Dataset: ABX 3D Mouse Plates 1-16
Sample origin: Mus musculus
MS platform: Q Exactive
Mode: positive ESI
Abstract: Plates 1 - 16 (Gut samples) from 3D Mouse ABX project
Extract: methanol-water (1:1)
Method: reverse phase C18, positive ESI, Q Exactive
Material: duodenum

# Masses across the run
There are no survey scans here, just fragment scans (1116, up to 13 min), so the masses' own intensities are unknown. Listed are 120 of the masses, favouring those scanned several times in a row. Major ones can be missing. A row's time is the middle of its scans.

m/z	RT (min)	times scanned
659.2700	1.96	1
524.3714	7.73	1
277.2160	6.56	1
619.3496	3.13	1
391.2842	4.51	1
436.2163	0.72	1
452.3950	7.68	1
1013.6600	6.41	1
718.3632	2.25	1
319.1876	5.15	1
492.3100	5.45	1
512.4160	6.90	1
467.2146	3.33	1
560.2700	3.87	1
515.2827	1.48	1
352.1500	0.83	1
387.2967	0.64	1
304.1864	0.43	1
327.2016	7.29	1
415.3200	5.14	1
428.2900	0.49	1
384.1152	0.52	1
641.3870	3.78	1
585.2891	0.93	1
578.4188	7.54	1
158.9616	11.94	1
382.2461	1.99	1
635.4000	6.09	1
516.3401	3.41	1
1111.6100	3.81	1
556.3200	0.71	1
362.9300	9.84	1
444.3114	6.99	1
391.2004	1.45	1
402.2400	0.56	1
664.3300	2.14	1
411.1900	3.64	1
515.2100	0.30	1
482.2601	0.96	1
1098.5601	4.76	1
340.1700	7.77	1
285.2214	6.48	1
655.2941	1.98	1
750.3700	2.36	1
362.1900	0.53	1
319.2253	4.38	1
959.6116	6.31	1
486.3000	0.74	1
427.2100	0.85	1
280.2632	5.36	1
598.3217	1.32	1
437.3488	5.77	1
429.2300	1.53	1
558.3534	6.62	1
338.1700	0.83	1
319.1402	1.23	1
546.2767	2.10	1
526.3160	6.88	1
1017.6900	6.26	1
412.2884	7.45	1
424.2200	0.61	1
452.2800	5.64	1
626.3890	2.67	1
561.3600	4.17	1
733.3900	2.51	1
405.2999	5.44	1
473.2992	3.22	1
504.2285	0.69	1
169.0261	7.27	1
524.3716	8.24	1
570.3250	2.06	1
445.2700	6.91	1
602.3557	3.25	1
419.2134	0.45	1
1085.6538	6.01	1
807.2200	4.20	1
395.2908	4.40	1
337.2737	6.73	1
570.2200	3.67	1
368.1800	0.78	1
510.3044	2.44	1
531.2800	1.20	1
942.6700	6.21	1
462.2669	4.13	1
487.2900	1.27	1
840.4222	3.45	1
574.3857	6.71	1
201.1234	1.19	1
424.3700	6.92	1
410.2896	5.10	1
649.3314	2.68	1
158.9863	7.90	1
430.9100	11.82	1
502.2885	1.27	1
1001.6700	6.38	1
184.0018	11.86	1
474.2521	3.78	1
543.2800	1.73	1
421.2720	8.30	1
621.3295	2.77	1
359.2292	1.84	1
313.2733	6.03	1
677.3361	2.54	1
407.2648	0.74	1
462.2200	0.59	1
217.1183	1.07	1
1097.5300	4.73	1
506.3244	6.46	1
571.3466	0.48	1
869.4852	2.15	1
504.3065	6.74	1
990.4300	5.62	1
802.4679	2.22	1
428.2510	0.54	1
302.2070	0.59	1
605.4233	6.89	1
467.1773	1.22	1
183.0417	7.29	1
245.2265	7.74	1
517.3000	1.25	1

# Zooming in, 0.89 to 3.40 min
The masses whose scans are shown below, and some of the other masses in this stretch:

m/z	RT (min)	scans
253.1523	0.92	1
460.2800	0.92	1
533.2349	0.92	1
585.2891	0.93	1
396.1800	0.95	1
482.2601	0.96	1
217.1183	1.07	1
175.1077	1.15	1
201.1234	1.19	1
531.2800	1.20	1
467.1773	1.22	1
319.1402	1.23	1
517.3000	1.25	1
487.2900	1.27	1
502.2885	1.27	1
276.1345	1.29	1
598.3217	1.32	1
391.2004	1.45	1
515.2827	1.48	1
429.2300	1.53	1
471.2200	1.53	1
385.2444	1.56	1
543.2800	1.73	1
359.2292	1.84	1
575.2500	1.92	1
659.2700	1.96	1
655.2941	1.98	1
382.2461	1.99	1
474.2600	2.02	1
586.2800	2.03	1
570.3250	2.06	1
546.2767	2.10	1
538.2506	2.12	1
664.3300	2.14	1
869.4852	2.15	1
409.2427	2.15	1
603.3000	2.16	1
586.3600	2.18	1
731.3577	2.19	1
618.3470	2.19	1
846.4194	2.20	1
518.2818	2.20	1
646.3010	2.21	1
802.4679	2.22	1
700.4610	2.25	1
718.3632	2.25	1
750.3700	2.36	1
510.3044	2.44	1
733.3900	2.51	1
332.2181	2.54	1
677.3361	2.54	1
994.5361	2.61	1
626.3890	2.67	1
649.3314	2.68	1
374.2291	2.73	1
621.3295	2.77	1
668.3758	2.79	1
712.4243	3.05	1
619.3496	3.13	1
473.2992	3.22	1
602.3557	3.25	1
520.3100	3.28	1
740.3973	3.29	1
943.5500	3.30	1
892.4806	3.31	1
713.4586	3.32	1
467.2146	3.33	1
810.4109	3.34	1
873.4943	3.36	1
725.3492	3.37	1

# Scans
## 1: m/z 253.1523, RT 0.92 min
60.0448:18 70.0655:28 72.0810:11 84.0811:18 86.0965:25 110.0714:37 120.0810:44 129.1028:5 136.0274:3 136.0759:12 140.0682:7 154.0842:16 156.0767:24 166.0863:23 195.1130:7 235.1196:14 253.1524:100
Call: Likely formula C11H22N2O3 ([M+Na]+, ion C11H22N2NaO3+). Estimated probability 0.77. Class: Carboxylic acids and derivatives.
Peak assignments: 253.1524 C11H22N2NaO3+ precursor; 166.0863 C9H12NO2+; 154.0842 C6H13NNaO2+ loss of C5H9NO; 140.0682 C5H11NNaO2+; 136.0759 C8H10NO+; 120.0810 C8H10N+; 86.0965 C5H12N+; 84.0811 C5H10N+; 72.0810 C4H10N+; 70.0655 C4H8N+; 60.0448 C2H6NO+

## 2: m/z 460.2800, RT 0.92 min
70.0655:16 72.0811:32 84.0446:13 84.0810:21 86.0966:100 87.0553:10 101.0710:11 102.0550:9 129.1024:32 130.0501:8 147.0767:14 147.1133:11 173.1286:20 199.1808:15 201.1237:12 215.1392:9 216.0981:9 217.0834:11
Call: Tentative composition C21H44NNaO6P+. The call may need more than this one scan. Estimated probability 0.58.
Peak assignments: 130.0501 C5H8NO3+; 102.0550 C4H8NO2+; 86.0966 C5H12N+; 84.0810 C5H10N+; 84.0446 C4H6NO+; 72.0811 C4H10N+; 70.0655 C4H8N+

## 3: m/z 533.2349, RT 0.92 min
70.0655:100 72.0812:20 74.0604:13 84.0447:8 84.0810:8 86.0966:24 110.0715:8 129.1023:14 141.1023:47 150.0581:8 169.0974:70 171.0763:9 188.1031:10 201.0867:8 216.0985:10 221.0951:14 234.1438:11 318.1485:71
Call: By mass alone: 171.0763 C7H11N2O3+, 169.0974 C8H13N2O2+, 141.1023 C7H13N2O+, 110.0715 C5H8N3+, 86.0966 C5H12N+, 84.0810 C5H10N+, 84.0447 C4H6NO+, 74.0604 C3H8NO+, 72.0812 C4H10N+, 70.0655 C4H8N+. Commonly read as 86.0966 (leucine or isoleucine immonium), 70.0655 (proline immonium), though other structures fit. No formula scored well. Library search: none.

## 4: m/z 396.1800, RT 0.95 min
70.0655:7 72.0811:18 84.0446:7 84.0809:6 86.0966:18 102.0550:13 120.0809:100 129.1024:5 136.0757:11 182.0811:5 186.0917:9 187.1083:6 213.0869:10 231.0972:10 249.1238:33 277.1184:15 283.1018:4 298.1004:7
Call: Tentative composition C15H30N3O7S+. This ion alone may not settle the call. Estimated probability 0.69.
Peak assignments: 277.1184 C14H17N2O4+; 249.1238 C13H17N2O3+; 231.0972 C9H15N2O5+; 213.0869 C9H13N2O4+; 187.1083 C8H15N2O3+; 186.0917 C12H12NO+; 182.0811 C9H12NO3+; 136.0757 C8H10NO+; 120.0809 C8H10N+; 102.0550 C4H8NO2+; 86.0966 C5H12N+; 84.0809 C5H10N+; 84.0446 C4H6NO+; 72.0811 C4H10N+; 70.0655 C4H8N+

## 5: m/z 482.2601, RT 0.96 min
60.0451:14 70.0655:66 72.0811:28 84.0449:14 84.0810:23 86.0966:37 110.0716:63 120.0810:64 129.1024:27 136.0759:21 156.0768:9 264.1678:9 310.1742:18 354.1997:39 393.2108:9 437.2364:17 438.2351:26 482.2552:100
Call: By mass alone: 156.0768 C6H10N3O2+, 136.0759 C8H10NO+, 120.0810 C8H10N+, 110.0716 C5H8N3+, 86.0966 C5H12N+, 84.0810 C5H10N+, 84.0449 C4H6NO+, 72.0811 C4H10N+, 70.0655 C4H8N+, 60.0451 C2H6NO+. Commonly read as 136.0759 (tyrosine immonium), 120.0810 (phenylalanine immonium), 110.0716 (histidine immonium), though other structures fit. No formula scored well. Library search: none.

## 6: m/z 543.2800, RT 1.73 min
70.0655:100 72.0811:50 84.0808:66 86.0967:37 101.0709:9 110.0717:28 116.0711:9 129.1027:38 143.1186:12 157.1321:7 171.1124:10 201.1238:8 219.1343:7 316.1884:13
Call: By mass alone: 143.1186 C7H15N2O+, 116.0711 C5H10NO2+, 110.0717 C5H8N3+, 101.0709 C4H9N2O+, 86.0967 C5H12N+, 84.0808 C5H10N+, 72.0811 C4H10N+, 70.0655 C4H8N+. Commonly read as 110.0717 (histidine immonium), 86.0967 (leucine or isoleucine immonium), 84.0808 (lysine or pipecolate immonium), though other structures fit. No formula scored well. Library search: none.

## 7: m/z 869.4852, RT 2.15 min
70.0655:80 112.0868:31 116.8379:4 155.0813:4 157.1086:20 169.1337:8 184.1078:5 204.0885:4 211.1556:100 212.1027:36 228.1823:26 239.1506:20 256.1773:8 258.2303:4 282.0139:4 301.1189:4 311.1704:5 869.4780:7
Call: By mass alone: 169.1337 C9H17N2O+, 157.1086 C6H13N4O+, 112.0868 C5H10N3+, 70.0655 C4H8N+. Commonly read as 70.0655 (proline immonium), though other structures fit. No formula scored well. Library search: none.

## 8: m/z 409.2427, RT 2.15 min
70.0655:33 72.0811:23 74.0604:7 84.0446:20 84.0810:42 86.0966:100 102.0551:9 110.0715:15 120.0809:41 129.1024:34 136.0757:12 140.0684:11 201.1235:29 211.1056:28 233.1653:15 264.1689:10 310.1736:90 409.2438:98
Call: By mass alone: 136.0757 C8H10NO+, 120.0809 C8H10N+, 110.0715 C5H8N3+, 102.0551 C4H8NO2+, 86.0966 C5H12N+, 84.0810 C5H10N+, 84.0446 C4H6NO+, 74.0604 C3H8NO+, 72.0811 C4H10N+, 70.0655 C4H8N+. Commonly read as 120.0809 (phenylalanine immonium), 86.0966 (leucine or isoleucine immonium), 84.0810 (lysine or pipecolate immonium), though other structures fit. No formula scored well. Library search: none.

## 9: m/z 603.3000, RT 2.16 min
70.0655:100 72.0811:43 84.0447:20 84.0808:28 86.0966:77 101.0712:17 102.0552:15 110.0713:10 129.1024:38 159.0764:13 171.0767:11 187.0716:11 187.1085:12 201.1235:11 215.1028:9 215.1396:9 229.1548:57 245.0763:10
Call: By mass alone: 171.0767 C7H11N2O3+, 159.0764 C6H11N2O3+, 110.0713 C5H8N3+, 102.0552 C4H8NO2+, 101.0712 C4H9N2O+, 86.0966 C5H12N+, 84.0808 C5H10N+, 84.0447 C4H6NO+, 72.0811 C4H10N+, 70.0655 C4H8N+. Commonly read as 86.0966 (leucine or isoleucine immonium), 84.0808 (lysine or pipecolate immonium), 84.0447 (glutamate or glutamine fragment), though other structures fit. No formula scored well. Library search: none.

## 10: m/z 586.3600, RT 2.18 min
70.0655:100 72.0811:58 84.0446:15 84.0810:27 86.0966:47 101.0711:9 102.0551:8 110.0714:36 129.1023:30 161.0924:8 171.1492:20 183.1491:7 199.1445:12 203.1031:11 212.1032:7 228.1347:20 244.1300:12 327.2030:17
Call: By mass alone: 171.1492 C9H19N2O+, 161.0924 C6H13N2O3+, 110.0714 C5H8N3+, 102.0551 C4H8NO2+, 101.0711 C4H9N2O+, 86.0966 C5H12N+, 84.0810 C5H10N+, 84.0446 C4H6NO+, 72.0811 C4H10N+, 70.0655 C4H8N+. Commonly read as 110.0714 (histidine immonium), 86.0966 (leucine or isoleucine immonium), 84.0810 (lysine or pipecolate immonium), though other structures fit. Candidate ion formulas, none certain: C31H48N5O6+ 0.17. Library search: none.

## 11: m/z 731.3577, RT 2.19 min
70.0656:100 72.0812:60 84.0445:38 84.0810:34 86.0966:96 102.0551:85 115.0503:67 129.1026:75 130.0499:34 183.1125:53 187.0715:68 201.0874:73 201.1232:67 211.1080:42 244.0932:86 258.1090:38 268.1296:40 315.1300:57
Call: Likely formula C30H50N8O13 ([M+H]+, ion C30H51N8O13+). Estimated probability 0.84. Class: Polypeptides.
Peak assignments: 268.1296 C12H18N3O4+; 244.0932 C9H14N3O5+; 211.1080 C10H15N2O3+; 201.1232 C9H17N2O3+; 201.0874 C8H13N2O4+; 187.0715 C7H11N2O4+; 183.1125 C9H15N2O2+; 130.0499 C5H8NO3+; 115.0503 C4H7N2O2+; 102.0551 C4H8NO2+; 86.0966 C5H12N+; 84.0810 C5H10N+; 84.0445 C4H6NO+; 72.0812 C4H10N+; 70.0656 C4H8N+

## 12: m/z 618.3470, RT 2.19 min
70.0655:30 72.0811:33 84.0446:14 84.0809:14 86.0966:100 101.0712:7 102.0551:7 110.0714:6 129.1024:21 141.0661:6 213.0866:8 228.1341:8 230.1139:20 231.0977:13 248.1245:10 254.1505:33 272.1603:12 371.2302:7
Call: Tentative composition C26H48N7O10+. Estimated probability 0.75.
Peak assignments: 371.2302 C17H31N4O5+; 272.1603 C12H22N3O4+; 254.1505 C12H20N3O3+; 248.1245 C9H18N3O5+; 231.0977 C9H15N2O5+; 230.1139 C9H16N3O4+; 228.1341 C10H18N3O3+; 213.0866 C9H13N2O4+; 141.0661 C6H9N2O2+; 110.0714 C5H8N3+; 102.0551 C4H8NO2+; 101.0712 C4H9N2O+; 86.0966 C5H12N+; 84.0809 C5H10N+; 84.0446 C4H6NO+; 72.0811 C4H10N+; 70.0655 C4H8N+
Chance of each structure for C26H47N7O10 [M+H]+: CC(C)CC(NC(=O)C(NC(=O)CN)C(C)O)C(=O)NC(C(=O)NC(CCC(N)=O)C(=O)NC(C(=O)O)C(C)O)C(C)C (in silico) (12%); none of these (88%)

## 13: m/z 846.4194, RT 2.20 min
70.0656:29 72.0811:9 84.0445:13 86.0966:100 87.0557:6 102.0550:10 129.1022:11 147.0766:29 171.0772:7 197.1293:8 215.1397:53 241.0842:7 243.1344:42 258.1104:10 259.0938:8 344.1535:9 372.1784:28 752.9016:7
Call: Likely formula C35H59N9O15 ([M+H]+, ion C35H60N9O15+). Estimated probability 0.87. Class: Polypeptides.
Peak assignments: 344.1535 C8H22N7O8+; 258.1104 C11H12N7O+; 243.1344 C11H19N2O4+; 241.0842 C11H9N6O+; 215.1397 C10H19N2O3+; 197.1293 C10H17N2O2+; 171.0772 C7H11N2O3+; 147.0766 C5H11N2O3+; 102.0550 C4H8NO2+; 87.0557 C3H7N2O+; 86.0966 C5H12N+; 84.0445 C4H6NO+; 72.0811 C4H10N+; 70.0656 C4H8N+

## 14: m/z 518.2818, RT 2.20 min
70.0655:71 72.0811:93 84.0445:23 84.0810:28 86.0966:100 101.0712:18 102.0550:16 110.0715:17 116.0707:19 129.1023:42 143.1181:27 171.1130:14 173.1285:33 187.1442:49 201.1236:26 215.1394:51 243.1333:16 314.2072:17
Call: Likely formula C22H39N5O9 ([M+H]+, ion C22H40N5O9+). This scan alone may not settle the call. Estimated probability 0.73.
Peak assignments: 314.2072 C15H28N3O4+; 243.1333 C11H19N2O4+; 215.1394 C10H19N2O3+; 201.1236 C9H17N2O3+; 187.1442 C9H19N2O2+; 173.1285 C8H17N2O2+; 171.1130 C8H15N2O2+; 143.1181 C7H15N2O+; 116.0707 C5H10NO2+; 110.0715 C5H8N3+; 102.0550 C4H8NO2+; 101.0712 C4H9N2O+; 86.0966 C5H12N+; 84.0810 C5H10N+; 84.0445 C4H6NO+; 72.0811 C4H10N+; 70.0655 C4H8N+

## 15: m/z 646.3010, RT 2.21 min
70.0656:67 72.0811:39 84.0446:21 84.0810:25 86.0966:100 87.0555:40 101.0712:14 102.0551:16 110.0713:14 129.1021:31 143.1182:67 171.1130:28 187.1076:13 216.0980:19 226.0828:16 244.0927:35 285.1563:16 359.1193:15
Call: By mass alone: 171.1130 C8H15N2O2+, 143.1182 C7H15N2O+, 110.0713 C5H8N3+, 102.0551 C4H8NO2+, 101.0712 C4H9N2O+, 87.0555 C3H7N2O+, 86.0966 C5H12N+, 84.0810 C5H10N+, 84.0446 C4H6NO+, 72.0811 C4H10N+, 70.0656 C4H8N+. Commonly read as 86.0966 (leucine or isoleucine immonium), 84.0810 (lysine or pipecolate immonium), 84.0446 (glutamate or glutamine fragment), though other structures fit. No formula scored well. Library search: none.

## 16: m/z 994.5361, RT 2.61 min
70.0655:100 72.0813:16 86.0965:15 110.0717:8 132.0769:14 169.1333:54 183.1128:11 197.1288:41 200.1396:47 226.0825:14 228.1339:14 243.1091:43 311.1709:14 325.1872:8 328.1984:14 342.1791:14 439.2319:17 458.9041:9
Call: By mass alone: 110.0717 C5H8N3+, 86.0965 C5H12N+, 72.0813 C4H10N+, 70.0655 C4H8N+. Commonly read as 86.0965 (leucine or isoleucine immonium), 70.0655 (proline immonium), though other structures fit. No formula scored well. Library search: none.

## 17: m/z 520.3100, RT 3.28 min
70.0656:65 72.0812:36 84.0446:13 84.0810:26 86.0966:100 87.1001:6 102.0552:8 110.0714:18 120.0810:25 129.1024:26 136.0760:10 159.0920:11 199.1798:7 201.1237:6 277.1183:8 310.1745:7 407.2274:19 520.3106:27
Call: Likely formula C24H43N5O6 ([M+Na]+, ion C24H43N5NaO6+). This ion alone may not settle the call. Estimated probability 0.73.
Peak assignments: 520.3106 C24H43N5NaO6+ precursor; 407.2274 C18H32N4NaO5+; 310.1745 C13H25N3NaO4+; 277.1183 C14H17N2O4+; 201.1237 C9H17N2O3+; 199.1798 C11H23N2O+; 159.0920 C10H11N2+; 136.0760 C8H10NO+; 120.0810 C8H10N+; 110.0714 C5H8N3+; 102.0552 C4H8NO2+; 86.0966 C5H12N+; 84.0810 C5H10N+; 84.0446 C4H6NO+; 72.0812 C4H10N+; 70.0656 C4H8N+

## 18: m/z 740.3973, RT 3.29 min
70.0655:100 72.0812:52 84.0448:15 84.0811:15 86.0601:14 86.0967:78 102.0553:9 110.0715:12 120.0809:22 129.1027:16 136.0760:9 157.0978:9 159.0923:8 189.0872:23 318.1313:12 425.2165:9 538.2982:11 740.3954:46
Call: Tentative composition C35H55N7NaO9+. This ion alone may not settle the call. Estimated probability 0.66.
Peak assignments: 740.3954 C35H55N7NaO9+ precursor; 189.0872 C7H13N2O4+; 159.0923 C10H11N2+; 157.0978 C7H13N2O2+; 136.0760 C8H10NO+; 120.0809 C8H10N+; 110.0715 C5H8N3+; 102.0553 C4H8NO2+; 86.0967 C5H12N+; 86.0601 C4H8NO+; 84.0811 C5H10N+; 84.0448 C4H6NO+; 72.0812 C4H10N+; 70.0655 C4H8N+

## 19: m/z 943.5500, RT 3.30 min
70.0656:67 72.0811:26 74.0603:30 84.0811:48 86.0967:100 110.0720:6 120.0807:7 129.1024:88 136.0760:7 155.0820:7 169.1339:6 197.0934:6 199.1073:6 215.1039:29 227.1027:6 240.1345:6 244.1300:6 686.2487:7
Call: By mass alone: 169.1339 C9H17N2O+, 155.0820 C7H11N2O2+, 136.0760 C8H10NO+, 120.0807 C8H10N+, 86.0967 C5H12N+, 84.0811 C5H10N+, 74.0603 C3H8NO+, 72.0811 C4H10N+, 70.0656 C4H8N+. Commonly read as 86.0967 (leucine or isoleucine immonium), 84.0811 (lysine or pipecolate immonium), 70.0656 (proline immonium), though other structures fit. No formula scored well. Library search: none.

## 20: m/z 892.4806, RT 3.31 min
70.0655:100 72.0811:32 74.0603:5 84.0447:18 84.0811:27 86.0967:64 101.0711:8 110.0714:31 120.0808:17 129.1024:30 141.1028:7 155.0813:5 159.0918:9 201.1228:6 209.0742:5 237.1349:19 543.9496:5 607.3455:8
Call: By mass alone: 159.0918 C10H11N2+, 141.1028 C7H13N2O+, 120.0808 C8H10N+, 110.0714 C5H8N3+, 101.0711 C4H9N2O+, 86.0967 C5H12N+, 84.0811 C5H10N+, 84.0447 C4H6NO+, 72.0811 C4H10N+, 70.0655 C4H8N+. Commonly read as 120.0808 (phenylalanine immonium), 110.0714 (histidine immonium), 86.0967 (leucine or isoleucine immonium), though other structures fit. No formula scored well. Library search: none.

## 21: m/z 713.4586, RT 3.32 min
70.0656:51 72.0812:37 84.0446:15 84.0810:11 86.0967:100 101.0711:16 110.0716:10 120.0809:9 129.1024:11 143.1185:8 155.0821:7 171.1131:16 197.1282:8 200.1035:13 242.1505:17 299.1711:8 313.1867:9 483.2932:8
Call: Tentative composition C33H61N8O9+. Estimated probability 0.53.
Peak assignments: 483.2932 C22H39N6O6+; 242.1505 C11H20N3O3+; 200.1035 C8H14N3O3+; 197.1282 C10H17N2O2+; 171.1131 C8H15N2O2+; 155.0821 C7H11N2O2+; 143.1185 C7H15N2O+; 120.0809 C8H10N+; 110.0716 C5H8N3+; 101.0711 C4H9N2O+; 86.0967 C5H12N+; 84.0810 C5H10N+; 84.0446 C4H6NO+; 72.0812 C4H10N+; 70.0656 C4H8N+

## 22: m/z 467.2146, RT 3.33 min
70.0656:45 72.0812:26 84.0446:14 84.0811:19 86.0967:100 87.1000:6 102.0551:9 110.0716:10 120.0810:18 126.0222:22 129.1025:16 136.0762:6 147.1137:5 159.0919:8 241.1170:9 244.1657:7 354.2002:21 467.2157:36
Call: Tentatively JBIR-94, COc1cc(CCC(=O)NCCCCNC(=O)CCc2ccc(O)c(OC)c2)ccc1O (C24H32N2O6, [M+Na]+). This ion alone may not settle the call. Estimated probability 0.52.
Peak assignments: 467.2157 C24H32N2NaO6+ precursor; 241.1170 C9H18N2NaO4+; 159.0919 C10H11N2+; 136.0762 C8H10NO+; 120.0810 C8H10N+; 102.0551 C4H8NO2+; 86.0967 C5H12N+; 84.0811 C5H10N+; 84.0446 C4H6NO+; 72.0812 C4H10N+; 70.0656 C4H8N+

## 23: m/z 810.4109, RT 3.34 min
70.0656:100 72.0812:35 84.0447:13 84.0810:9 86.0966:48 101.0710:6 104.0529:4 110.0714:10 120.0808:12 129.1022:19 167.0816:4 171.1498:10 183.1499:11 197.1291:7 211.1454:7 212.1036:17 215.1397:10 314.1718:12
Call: Likely formula C37H57N9O10 ([M+Na]+, ion C37H57N9NaO10+). This ion alone may not settle the call. Estimated probability 0.70.
Peak assignments: 215.1397 C10H19N2O3+; 212.1036 C9H14N3O3+; 197.1291 C10H17N2O2+; 183.1499 C10H19N2O+; 171.1498 C9H19N2O+; 167.0816 C8H11N2O2+; 120.0808 C8H10N+; 110.0714 C5H8N3+; 101.0710 C4H9N2O+; 86.0966 C5H12N+; 84.0810 C5H10N+; 84.0447 C4H6NO+; 72.0812 C4H10N+; 70.0656 C4H8N+

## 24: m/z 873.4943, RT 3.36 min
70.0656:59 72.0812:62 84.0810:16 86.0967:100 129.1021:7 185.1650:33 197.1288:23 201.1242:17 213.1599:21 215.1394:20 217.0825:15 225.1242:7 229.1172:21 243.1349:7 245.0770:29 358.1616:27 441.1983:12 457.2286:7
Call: Tentative composition C39H69N8O14+. Estimated probability 0.62.
Peak assignments: 245.0770 C9H13N2O6+; 229.1172 C8H15N5O3+•; 225.1242 C11H17N2O3+; 215.1394 C10H19N2O3+; 213.1599 C11H21N2O2+; 201.1242 C9H17N2O3+; 197.1288 C10H17N2O2+; 185.1650 C10H21N2O+; 86.0967 C5H12N+; 84.0810 C5H10N+; 72.0812 C4H10N+; 70.0656 C4H8N+

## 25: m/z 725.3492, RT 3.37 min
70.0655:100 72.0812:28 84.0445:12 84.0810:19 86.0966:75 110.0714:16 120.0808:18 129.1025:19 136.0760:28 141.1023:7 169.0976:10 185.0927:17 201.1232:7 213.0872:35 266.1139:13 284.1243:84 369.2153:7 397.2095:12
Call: Likely formula C36H48N6O10 ([M+H]+, ion C36H49N6O10+). Estimated probability 0.89.
Peak assignments: 397.2095 C18H29N4O6+; 284.1243 C12H18N3O5+; 266.1139 C12H16N3O4+; 213.0872 C9H13N2O4+; 201.1232 C9H17N2O3+; 185.0927 C8H13N2O3+; 169.0976 C8H13N2O2+; 141.1023 C7H13N2O+; 136.0760 C8H10NO+; 120.0808 C8H10N+; 110.0714 C5H8N3+; 86.0966 C5H12N+; 84.0810 C5H10N+; 84.0445 C4H6NO+; 72.0812 C4H10N+; 70.0655 C4H8N+
Chance of each structure for C36H48N6O10 [M+H]+: CCC(C)C(NC(=O)C(C)NC(=O)C1CCCN1C(=O)C(N)CC(=O)O)C(=O)NC(Cc1ccc(O)cc1)C(=O)NC(Cc1ccccc1)C(=O)O (in silico) (13%); none of these (87%)

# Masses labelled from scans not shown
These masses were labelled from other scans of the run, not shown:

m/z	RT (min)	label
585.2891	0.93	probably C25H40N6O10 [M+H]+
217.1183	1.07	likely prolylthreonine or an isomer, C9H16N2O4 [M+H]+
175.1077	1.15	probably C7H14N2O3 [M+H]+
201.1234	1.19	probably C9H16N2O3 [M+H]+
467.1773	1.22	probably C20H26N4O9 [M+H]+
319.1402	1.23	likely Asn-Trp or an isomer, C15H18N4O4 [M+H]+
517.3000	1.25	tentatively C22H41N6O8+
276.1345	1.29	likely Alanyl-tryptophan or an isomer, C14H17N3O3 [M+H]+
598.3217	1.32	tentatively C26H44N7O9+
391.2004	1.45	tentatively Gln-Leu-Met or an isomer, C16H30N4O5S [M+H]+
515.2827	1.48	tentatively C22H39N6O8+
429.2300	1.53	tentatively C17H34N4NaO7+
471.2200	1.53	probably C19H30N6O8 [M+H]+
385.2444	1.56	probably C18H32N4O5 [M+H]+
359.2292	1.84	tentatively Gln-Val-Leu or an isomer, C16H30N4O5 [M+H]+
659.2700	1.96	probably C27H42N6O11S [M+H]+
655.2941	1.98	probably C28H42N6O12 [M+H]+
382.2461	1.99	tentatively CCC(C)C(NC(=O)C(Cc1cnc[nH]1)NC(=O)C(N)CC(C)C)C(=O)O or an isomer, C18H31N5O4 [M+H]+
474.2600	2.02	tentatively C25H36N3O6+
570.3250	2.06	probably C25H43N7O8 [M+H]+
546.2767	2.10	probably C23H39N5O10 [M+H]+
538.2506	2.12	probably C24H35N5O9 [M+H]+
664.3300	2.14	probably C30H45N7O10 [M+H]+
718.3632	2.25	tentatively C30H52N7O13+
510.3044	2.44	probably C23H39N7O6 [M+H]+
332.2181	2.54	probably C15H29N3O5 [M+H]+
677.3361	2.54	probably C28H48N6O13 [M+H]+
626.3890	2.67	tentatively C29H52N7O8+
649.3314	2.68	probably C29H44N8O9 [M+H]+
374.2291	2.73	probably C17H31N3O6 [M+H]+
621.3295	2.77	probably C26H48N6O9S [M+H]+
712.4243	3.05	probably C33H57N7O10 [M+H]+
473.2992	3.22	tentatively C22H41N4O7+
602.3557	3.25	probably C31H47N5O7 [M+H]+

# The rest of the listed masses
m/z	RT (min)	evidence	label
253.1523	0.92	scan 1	probably C11H22N2O3 [M+Na]+
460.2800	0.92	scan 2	tentatively C21H44NNaO6P+
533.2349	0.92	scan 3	no label
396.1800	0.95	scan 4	tentatively C15H30N3O7S+
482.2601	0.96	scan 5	no label
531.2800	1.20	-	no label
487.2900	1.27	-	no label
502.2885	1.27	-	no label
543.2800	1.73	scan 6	no label
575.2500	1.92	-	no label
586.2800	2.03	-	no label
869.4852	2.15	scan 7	no label
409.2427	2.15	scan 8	no label
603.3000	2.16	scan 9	no label
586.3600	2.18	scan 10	no label
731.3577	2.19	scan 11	probably C30H50N8O13 [M+H]+
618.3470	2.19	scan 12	tentatively C26H48N7O10+
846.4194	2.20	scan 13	probably C35H59N9O15 [M+H]+
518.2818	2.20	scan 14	probably C22H39N5O9 [M+H]+
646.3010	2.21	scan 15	no label
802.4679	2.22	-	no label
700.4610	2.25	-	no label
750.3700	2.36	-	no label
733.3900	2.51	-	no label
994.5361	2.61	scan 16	no label
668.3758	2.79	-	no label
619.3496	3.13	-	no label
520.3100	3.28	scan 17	probably C24H43N5O6 [M+Na]+
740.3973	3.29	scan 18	tentatively C35H55N7NaO9+
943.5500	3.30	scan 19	no label
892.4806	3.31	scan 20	no label
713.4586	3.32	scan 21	tentatively C33H61N8O9+
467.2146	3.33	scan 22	tentatively JBIR-94, C24H32N2O6 [M+Na]+
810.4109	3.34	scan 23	probably C37H57N9O10 [M+Na]+
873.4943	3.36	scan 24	tentatively C39H69N8O14+
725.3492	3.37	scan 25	probably C36H48N6O10 [M+H]+